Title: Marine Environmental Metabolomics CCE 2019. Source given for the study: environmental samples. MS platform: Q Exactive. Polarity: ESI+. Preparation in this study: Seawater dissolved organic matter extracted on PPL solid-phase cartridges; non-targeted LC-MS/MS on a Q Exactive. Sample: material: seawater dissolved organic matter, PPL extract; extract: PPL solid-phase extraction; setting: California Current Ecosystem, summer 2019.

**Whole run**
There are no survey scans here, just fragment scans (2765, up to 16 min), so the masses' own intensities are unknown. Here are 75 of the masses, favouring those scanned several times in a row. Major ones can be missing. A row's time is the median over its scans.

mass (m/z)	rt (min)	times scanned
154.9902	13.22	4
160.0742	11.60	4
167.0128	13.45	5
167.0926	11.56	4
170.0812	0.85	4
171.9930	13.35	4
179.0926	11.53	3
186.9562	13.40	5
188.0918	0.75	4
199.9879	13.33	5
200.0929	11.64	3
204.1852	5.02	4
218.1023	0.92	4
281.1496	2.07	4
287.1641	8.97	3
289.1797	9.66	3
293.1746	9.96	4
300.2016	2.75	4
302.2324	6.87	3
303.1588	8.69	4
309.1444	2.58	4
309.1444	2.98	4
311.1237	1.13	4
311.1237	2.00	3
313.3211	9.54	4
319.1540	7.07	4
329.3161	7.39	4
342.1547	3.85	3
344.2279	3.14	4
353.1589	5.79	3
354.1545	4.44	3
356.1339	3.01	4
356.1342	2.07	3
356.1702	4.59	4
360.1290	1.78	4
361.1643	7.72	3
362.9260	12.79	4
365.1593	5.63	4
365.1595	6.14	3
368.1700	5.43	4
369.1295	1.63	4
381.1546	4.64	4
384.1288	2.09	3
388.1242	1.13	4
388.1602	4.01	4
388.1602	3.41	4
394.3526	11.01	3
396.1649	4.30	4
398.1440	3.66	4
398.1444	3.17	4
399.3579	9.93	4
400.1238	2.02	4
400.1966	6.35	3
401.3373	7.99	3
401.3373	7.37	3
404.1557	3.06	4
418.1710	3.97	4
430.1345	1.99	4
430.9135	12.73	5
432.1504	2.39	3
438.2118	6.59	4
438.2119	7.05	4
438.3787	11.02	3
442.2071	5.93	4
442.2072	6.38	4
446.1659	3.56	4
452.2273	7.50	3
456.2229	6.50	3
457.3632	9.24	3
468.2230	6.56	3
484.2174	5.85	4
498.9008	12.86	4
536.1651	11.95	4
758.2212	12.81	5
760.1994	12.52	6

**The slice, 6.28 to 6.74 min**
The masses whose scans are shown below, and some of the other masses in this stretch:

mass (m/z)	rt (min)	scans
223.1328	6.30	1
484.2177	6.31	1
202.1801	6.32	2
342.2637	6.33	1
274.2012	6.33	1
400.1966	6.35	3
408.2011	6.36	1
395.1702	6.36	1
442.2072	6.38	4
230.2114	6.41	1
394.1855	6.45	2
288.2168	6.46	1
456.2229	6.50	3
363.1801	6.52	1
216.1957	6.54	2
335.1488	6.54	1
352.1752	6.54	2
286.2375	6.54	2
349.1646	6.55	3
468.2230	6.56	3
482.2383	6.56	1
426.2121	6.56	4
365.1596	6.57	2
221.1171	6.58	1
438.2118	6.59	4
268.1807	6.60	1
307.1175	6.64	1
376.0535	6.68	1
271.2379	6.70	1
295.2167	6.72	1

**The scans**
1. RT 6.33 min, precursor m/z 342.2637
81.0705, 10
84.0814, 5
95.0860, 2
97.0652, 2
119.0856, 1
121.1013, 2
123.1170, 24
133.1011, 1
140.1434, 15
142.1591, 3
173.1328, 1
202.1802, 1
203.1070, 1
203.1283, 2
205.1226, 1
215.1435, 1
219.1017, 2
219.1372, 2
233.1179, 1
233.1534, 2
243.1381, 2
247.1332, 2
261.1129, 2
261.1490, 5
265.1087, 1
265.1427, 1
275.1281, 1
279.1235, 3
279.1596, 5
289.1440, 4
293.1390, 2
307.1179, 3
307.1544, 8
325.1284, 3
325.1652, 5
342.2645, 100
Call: The ion is C19H36NO4+. Likely class: Fatty Acyls.
Peak assignments:
  342.2645 C19H36NO4+ precursor
  203.1283 C10H19O4+
  202.1802 C11H24NO2+
  173.1328 C13H17+
  142.1591 C9H20N+
  140.1434 C9H18N+
  133.1011 C10H13+
  123.1170 C9H15+
  121.1013 C9H13+
  119.0856 C9H11+
  97.0652 C6H9O+
  95.0860 C7H11+
  84.0814 C5H10N+
  81.0705 C6H9+

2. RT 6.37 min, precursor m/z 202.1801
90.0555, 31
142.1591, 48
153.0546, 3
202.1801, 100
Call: Ion C11H24NO2+, likely [M+H]+ of C11H23NO2; structure open.
Peak assignments:
  202.1801 C11H24NO2+ precursor
  142.1591 C9H20N+ (loss of C2H4O2)
  90.0555 C3H8NO2+

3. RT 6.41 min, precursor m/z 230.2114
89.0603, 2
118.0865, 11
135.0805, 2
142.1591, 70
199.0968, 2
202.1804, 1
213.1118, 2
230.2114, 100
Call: Ion C13H28NO2+, likely [M+H]+ of C13H27NO2; structure open.
Peak assignments:
  230.2114 C13H28NO2+ precursor
  142.1591 C9H20N+ (loss of C4H8O2)
  118.0865 C5H12NO2+

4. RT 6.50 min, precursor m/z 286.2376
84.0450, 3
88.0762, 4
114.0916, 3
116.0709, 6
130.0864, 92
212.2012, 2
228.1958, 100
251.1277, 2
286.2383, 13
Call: Ion C16H32NO3+, likely [M+H]+ of C16H31NO3; structure open.
Peak assignments:
  286.2383 C16H32NO3+ precursor
  228.1958 C13H26NO2+ (loss of C3H6O)
  130.0864 C6H12NO2+
  116.0709 C5H10NO2+

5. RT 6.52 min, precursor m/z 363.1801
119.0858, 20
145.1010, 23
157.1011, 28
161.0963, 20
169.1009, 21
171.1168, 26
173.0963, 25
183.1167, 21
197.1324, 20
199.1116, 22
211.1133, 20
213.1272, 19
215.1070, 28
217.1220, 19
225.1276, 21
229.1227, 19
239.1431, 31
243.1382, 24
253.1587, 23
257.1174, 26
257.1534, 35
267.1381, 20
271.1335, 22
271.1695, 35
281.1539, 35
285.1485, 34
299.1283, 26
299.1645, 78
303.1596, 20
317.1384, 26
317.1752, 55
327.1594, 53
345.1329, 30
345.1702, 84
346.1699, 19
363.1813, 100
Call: The ion is C20H27O6+.
Peak assignments:
  363.1813 C20H27O6+ precursor
  345.1702 C20H25O5+ (loss of H2O)
  327.1594 C20H23O4+ (loss of 2 H2O)
  317.1752 C19H25O4+ (loss of CH2O2)
  317.1384 C18H21O5+ (loss of C2H6O)
  303.1596 C18H23O4+ (loss of C2H4O2)
  299.1645 C19H23O3+ (loss of CH2O2 + H2O)
  299.1283 C18H19O4+
  285.1485 C18H21O3+ (loss of C2H6O3)
  281.1539 C19H21O2+
  271.1695 C18H23O2+ (loss of C2H4O4)
  271.1335 C17H19O3+ (loss of C3H8O3)
  267.1381 C18H19O2+
  257.1174 C16H17O3+
  253.1587 C18H21O+
  243.1382 C16H19O2+
  239.1431 C17H19O+
  229.1227 C15H17O2+
  225.1276 C16H17O+
  215.1070 C14H15O2+
  213.1272 C15H17O+
  211.1133 C15H15O+
  199.1116 C14H15O+
  197.1324 C15H17+
  183.1167 C14H15+
  173.0963 C12H13O+
  171.1168 C13H15+
  169.1009 C13H13+
  161.0963 C11H13O+
  157.1011 C12H13+
  145.1010 C11H13+
  119.0858 C9H11+

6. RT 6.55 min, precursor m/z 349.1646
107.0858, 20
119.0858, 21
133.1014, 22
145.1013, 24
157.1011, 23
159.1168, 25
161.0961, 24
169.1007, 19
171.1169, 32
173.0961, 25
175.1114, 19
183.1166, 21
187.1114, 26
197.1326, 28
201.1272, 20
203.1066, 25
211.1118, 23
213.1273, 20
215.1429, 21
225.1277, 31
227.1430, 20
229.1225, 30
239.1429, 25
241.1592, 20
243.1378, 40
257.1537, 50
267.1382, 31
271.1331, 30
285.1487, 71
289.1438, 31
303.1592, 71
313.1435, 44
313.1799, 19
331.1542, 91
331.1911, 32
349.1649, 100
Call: The ion is C19H25O6+.
Peak assignments:
  349.1649 C19H25O6+ precursor
  331.1542 C19H23O5+ (loss of H2O)
  313.1435 C19H21O4+ (loss of 2 H2O)
  303.1592 C18H23O4+ (loss of CH2O2)
  289.1438 C17H21O4+ (loss of C2H4O2)
  285.1487 C18H21O3+ (loss of CH2O2 + H2O)
  271.1331 C17H19O3+ (loss of C2H6O3)
  267.1382 C18H19O2+
  257.1537 C17H21O2+ (loss of C2H4O4)
  241.1592 C17H21O+
  239.1429 C17H19O+
  229.1225 C15H17O2+
  227.1430 C16H19O+
  225.1277 C16H17O+
  215.1429 C15H19O+
  213.1273 C15H17O+
  211.1118 C15H15O+
  203.1066 C13H15O2+
  201.1272 C14H17O+
  197.1326 C15H17+
  187.1114 C13H15O+
  183.1166 C14H15+
  175.1114 C12H15O+
  173.0961 C12H13O+
  171.1169 C13H15+
  161.0961 C11H13O+
  159.1168 C12H15+
  157.1011 C12H13+
  145.1013 C11H13+
  133.1014 C10H13+
  119.0858 C9H11+
  107.0858 C8H11+

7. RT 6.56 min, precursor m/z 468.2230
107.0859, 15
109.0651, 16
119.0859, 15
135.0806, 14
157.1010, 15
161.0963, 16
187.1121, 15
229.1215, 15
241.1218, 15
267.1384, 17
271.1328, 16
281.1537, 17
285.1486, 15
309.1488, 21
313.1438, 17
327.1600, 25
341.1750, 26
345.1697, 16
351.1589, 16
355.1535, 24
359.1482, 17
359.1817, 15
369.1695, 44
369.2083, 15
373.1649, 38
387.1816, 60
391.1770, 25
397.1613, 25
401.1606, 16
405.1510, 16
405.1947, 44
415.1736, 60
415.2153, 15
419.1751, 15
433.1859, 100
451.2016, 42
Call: Ion C23H34NO9+, likely [M+NH4]+ of C23H30O9; structure open.
Peak assignments:
  433.1859 C23H29O8+ (loss of H2O + NH3)
  401.1606 C22H25O7+
  391.1770 C21H27O7+ (loss of C2H7NO2)
  387.1816 C22H27O6+
  373.1649 C21H25O6+
  345.1697 C20H25O5+
  341.1750 C21H25O4+
  327.1600 C20H23O4+
  309.1488 C20H21O3+
  285.1486 C18H21O3+
  187.1121 C13H15O+
  161.0963 C11H13O+
  157.1010 C12H13+
  135.0806 C9H11O+
  119.0859 C9H11+
  109.0651 C7H9O+
  107.0859 C8H11+

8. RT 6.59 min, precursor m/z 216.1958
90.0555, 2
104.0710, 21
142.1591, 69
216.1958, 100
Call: Ion C12H26NO2+, likely [M+H]+ of C12H25NO2; structure open.
Peak assignments:
  216.1958 C12H26NO2+ precursor
  142.1591 C9H20N+ (loss of C3H6O2)
  104.0710 C4H10NO2+

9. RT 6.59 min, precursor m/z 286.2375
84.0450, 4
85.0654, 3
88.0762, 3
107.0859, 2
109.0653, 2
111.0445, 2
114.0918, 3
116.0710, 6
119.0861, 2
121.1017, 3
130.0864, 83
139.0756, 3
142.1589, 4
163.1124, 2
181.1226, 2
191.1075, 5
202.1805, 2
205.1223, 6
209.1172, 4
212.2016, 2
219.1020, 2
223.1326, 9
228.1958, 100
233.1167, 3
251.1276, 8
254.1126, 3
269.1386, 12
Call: Ion C16H32NO3+, likely [M+H]+ of C16H31NO3; structure open.
Peak assignments:
  228.1958 C13H26NO2+ (loss of C3H6O)
  142.1589 C9H20N+
  130.0864 C6H12NO2+
  116.0710 C5H10NO2+

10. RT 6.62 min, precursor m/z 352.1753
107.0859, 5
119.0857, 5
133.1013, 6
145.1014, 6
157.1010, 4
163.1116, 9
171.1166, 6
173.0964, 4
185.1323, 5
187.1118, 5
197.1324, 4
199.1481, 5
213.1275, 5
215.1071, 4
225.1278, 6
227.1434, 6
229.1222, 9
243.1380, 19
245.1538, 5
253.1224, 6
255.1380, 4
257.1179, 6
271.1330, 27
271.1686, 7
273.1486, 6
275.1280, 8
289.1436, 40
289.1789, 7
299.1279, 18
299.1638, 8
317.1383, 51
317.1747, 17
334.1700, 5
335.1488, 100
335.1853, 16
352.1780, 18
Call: Ion C18H26NO6+, likely [M+NH4]+ of C18H22O6; structure open.
Peak assignments:
  352.1780 C18H26NO6+ precursor
  317.1383 C18H21O5+ (loss of H2O + NH3)
  299.1279 C18H19O4+ (loss of 2 H2O + NH3)
  289.1436 C17H21O4+ (loss of CH5NO2)
  275.1280 C16H19O4+ (loss of C2H7NO2)
  273.1486 C17H21O3+ (loss of CH5NO3)
  271.1330 C17H19O3+
  257.1179 C16H17O3+
  255.1380 C17H19O2+
  253.1224 C17H17O2+
  245.1538 C16H21O2+
  243.1380 C16H19O2+
  229.1222 C15H17O2+
  227.1434 C16H19O+
  225.1278 C16H17O+
  215.1071 C14H15O2+
  213.1275 C15H17O+
  199.1481 C15H19+
  197.1324 C15H17+
  187.1118 C13H15O+
  185.1323 C14H17+
  173.0964 C12H13O+
  171.1166 C13H15+
  163.1116 C11H15O+
  157.1010 C12H13+
  145.1014 C11H13+
  133.1013 C10H13+
  119.0857 C9H11+
  107.0859 C8H11+

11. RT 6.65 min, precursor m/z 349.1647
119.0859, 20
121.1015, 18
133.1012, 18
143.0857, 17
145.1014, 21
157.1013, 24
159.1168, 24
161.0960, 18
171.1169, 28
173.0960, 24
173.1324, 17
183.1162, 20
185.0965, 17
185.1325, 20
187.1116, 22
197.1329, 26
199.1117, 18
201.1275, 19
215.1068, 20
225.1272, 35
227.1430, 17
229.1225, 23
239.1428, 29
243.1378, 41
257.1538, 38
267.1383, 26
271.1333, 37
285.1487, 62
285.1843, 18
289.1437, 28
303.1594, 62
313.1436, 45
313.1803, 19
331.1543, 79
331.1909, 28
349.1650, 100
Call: The ion is C19H25O6+.
Peak assignments:
  349.1650 C19H25O6+ precursor
  331.1543 C19H23O5+ (loss of H2O)
  313.1436 C19H21O4+ (loss of 2 H2O)
  303.1594 C18H23O4+ (loss of CH2O2)
  289.1437 C17H21O4+ (loss of C2H4O2)
  285.1487 C18H21O3+ (loss of CH2O2 + H2O)
  271.1333 C17H19O3+ (loss of C2H6O3)
  267.1383 C18H19O2+
  257.1538 C17H21O2+ (loss of C2H4O4)
  243.1378 C16H19O2+
  229.1225 C15H17O2+
  227.1430 C16H19O+
  225.1272 C16H17O+
  215.1068 C14H15O2+
  201.1275 C14H17O+
  199.1117 C14H15O+
  197.1329 C15H17+
  187.1116 C13H15O+
  185.1325 C14H17+
  185.0965 C13H13O+
  173.1324 C13H17+
  173.0960 C12H13O+
  171.1169 C13H15+
  161.0960 C11H13O+
  159.1168 C12H15+
  157.1013 C12H13+
  145.1014 C11H13+
  143.0857 C11H11+
  133.1012 C10H13+
  121.1015 C9H13+
  119.0859 C9H11+

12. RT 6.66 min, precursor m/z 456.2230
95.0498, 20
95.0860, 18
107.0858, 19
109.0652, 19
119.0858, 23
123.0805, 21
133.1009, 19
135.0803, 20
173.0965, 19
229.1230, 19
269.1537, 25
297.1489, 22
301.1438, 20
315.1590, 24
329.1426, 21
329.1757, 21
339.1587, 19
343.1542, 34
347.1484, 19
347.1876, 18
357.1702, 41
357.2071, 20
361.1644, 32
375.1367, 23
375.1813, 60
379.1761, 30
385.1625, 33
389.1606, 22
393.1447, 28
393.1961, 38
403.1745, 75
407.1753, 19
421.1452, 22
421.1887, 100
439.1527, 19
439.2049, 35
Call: Ion C22H34NO9+, likely [M+NH4]+ of C22H30O9; structure open.
Peak assignments:
  421.1887 C22H29O8+ (loss of H2O + NH3)
  389.1606 C21H25O7+
  379.1761 C20H27O7+ (loss of C2H7NO2)
  375.1813 C21H27O6+
  357.1702 C21H25O5+
  347.1876 C20H27O5+
  343.1542 C20H23O5+
  329.1757 C20H25O4+
  297.1489 C19H21O3+
  229.1230 C15H17O2+
  173.0965 C12H13O+
  135.0803 C9H11O+
  133.1009 C10H13+
  123.0805 C8H11O+
  119.0858 C9H11+
  109.0652 C7H9O+
  107.0858 C8H11+
  95.0860 C7H11+
  95.0498 C6H7O+

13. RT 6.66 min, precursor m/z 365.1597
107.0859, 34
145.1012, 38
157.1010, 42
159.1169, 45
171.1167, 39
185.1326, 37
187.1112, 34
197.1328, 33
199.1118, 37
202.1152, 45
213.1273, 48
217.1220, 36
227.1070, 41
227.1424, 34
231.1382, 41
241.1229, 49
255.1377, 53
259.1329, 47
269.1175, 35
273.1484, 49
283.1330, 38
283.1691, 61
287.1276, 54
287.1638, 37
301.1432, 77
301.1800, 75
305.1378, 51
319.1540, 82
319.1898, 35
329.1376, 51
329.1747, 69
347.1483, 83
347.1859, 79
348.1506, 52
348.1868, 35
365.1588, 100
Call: Ion C19H25O7+, likely [M+H]+ of C19H24O7; structure open.

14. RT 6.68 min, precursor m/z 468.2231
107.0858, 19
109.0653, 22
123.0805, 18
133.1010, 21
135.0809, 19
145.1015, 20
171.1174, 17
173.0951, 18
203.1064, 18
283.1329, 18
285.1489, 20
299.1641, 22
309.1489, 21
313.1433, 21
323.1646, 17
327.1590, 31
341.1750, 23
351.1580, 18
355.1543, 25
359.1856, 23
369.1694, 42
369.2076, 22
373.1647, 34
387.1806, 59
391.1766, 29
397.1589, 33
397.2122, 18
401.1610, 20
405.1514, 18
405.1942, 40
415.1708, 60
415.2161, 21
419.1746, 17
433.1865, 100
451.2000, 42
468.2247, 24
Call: Ion C23H34NO9+, likely [M+NH4]+ of C23H30O9; structure open.
Peak assignments:
  468.2247 C23H34NO9+ precursor
  433.1865 C23H29O8+ (loss of H2O + NH3)
  401.1610 C22H25O7+
  397.2122 C20H31NO7+•
  391.1766 C21H27O7+ (loss of C2H7NO2)
  387.1806 C22H27O6+
  373.1647 C21H25O6+
  359.1856 C21H27O5+
  355.1543 C21H23O5+
  341.1750 C21H25O4+
  323.1646 C21H23O3+
  309.1489 C20H21O3+
  299.1641 C19H23O3+
  285.1489 C18H21O3+
  203.1064 C13H15O2+
  171.1174 C13H15+
  145.1015 C11H13+
  135.0809 C9H11O+
  133.1010 C10H13+
  123.0805 C8H11O+
  109.0653 C7H9O+
  107.0858 C8H11+

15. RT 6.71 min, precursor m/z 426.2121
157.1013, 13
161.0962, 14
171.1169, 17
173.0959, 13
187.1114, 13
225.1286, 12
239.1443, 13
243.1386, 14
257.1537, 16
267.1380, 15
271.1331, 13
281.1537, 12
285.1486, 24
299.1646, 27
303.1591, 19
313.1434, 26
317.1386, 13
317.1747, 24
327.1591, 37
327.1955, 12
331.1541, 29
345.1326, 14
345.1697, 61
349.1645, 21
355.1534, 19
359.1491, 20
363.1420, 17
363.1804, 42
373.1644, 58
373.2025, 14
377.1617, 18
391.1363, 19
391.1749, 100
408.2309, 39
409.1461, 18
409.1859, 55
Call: Ion C21H32NO8+, likely [M+NH4]+ of C21H28O8; structure open.
Peak assignments:
  409.1859 C21H29O8+ (loss of NH3)
  377.1617 C20H25O7+
  363.1804 C20H27O6+ (loss of CH5NO2)
  359.1491 C20H23O6+
  345.1697 C20H25O5+
  331.1541 C19H23O5+
  327.1591 C20H23O4+
  317.1747 C19H25O4+
  317.1386 C18H21O5+
  303.1591 C18H23O4+
  299.1646 C19H23O3+
  285.1486 C18H21O3+
  281.1537 C19H21O2+
  267.1380 C18H19O2+
  257.1537 C17H21O2+
  243.1386 C16H19O2+
  225.1286 C16H17O+
  173.0959 C12H13O+
  171.1169 C13H15+
  161.0962 C11H13O+
  157.1013 C12H13+

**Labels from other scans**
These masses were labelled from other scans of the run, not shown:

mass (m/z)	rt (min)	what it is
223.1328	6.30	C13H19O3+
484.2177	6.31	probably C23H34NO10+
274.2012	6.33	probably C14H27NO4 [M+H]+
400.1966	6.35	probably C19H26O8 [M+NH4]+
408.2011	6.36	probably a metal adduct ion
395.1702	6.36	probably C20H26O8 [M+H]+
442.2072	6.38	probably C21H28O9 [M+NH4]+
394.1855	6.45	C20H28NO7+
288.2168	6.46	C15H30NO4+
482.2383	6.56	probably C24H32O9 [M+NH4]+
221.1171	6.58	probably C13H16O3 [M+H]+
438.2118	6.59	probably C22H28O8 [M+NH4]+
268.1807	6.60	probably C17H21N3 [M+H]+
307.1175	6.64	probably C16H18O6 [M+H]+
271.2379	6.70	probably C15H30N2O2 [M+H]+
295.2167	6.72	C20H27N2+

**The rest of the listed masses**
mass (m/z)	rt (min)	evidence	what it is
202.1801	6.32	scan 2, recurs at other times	probably C11H23NO2 [M+H]+ (perhaps background, or a peak's tail)
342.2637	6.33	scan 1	C19H36NO4+
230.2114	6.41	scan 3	probably C13H27NO2 [M+H]+
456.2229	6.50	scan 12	probably C22H30O9 [M+NH4]+
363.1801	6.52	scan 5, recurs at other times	C20H27O6+ (perhaps background, or a peak's tail)
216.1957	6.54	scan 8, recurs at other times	probably C12H25NO2 [M+H]+ (perhaps background, or a peak's tail)
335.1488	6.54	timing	probably [M+H]+ of the molecule that gives 352.1752 (C18H22O6)
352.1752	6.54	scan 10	probably C18H22O6 [M+NH4]+
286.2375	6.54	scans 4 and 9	probably C16H31NO3 [M+H]+
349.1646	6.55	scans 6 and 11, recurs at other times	C19H25O6+ (perhaps background, or a peak's tail)
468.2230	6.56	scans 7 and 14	probably C23H30O9 [M+NH4]+
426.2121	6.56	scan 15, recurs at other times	probably C21H28O8 [M+NH4]+ (perhaps background, or a peak's tail)
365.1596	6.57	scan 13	probably C19H24O7 [M+H]+
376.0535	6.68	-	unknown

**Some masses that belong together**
- At 6.54 min, 2 masses probably come from one molecule, C18H22O6: 352.1752 [M+NH4]+ and 335.1488 [M+H]+.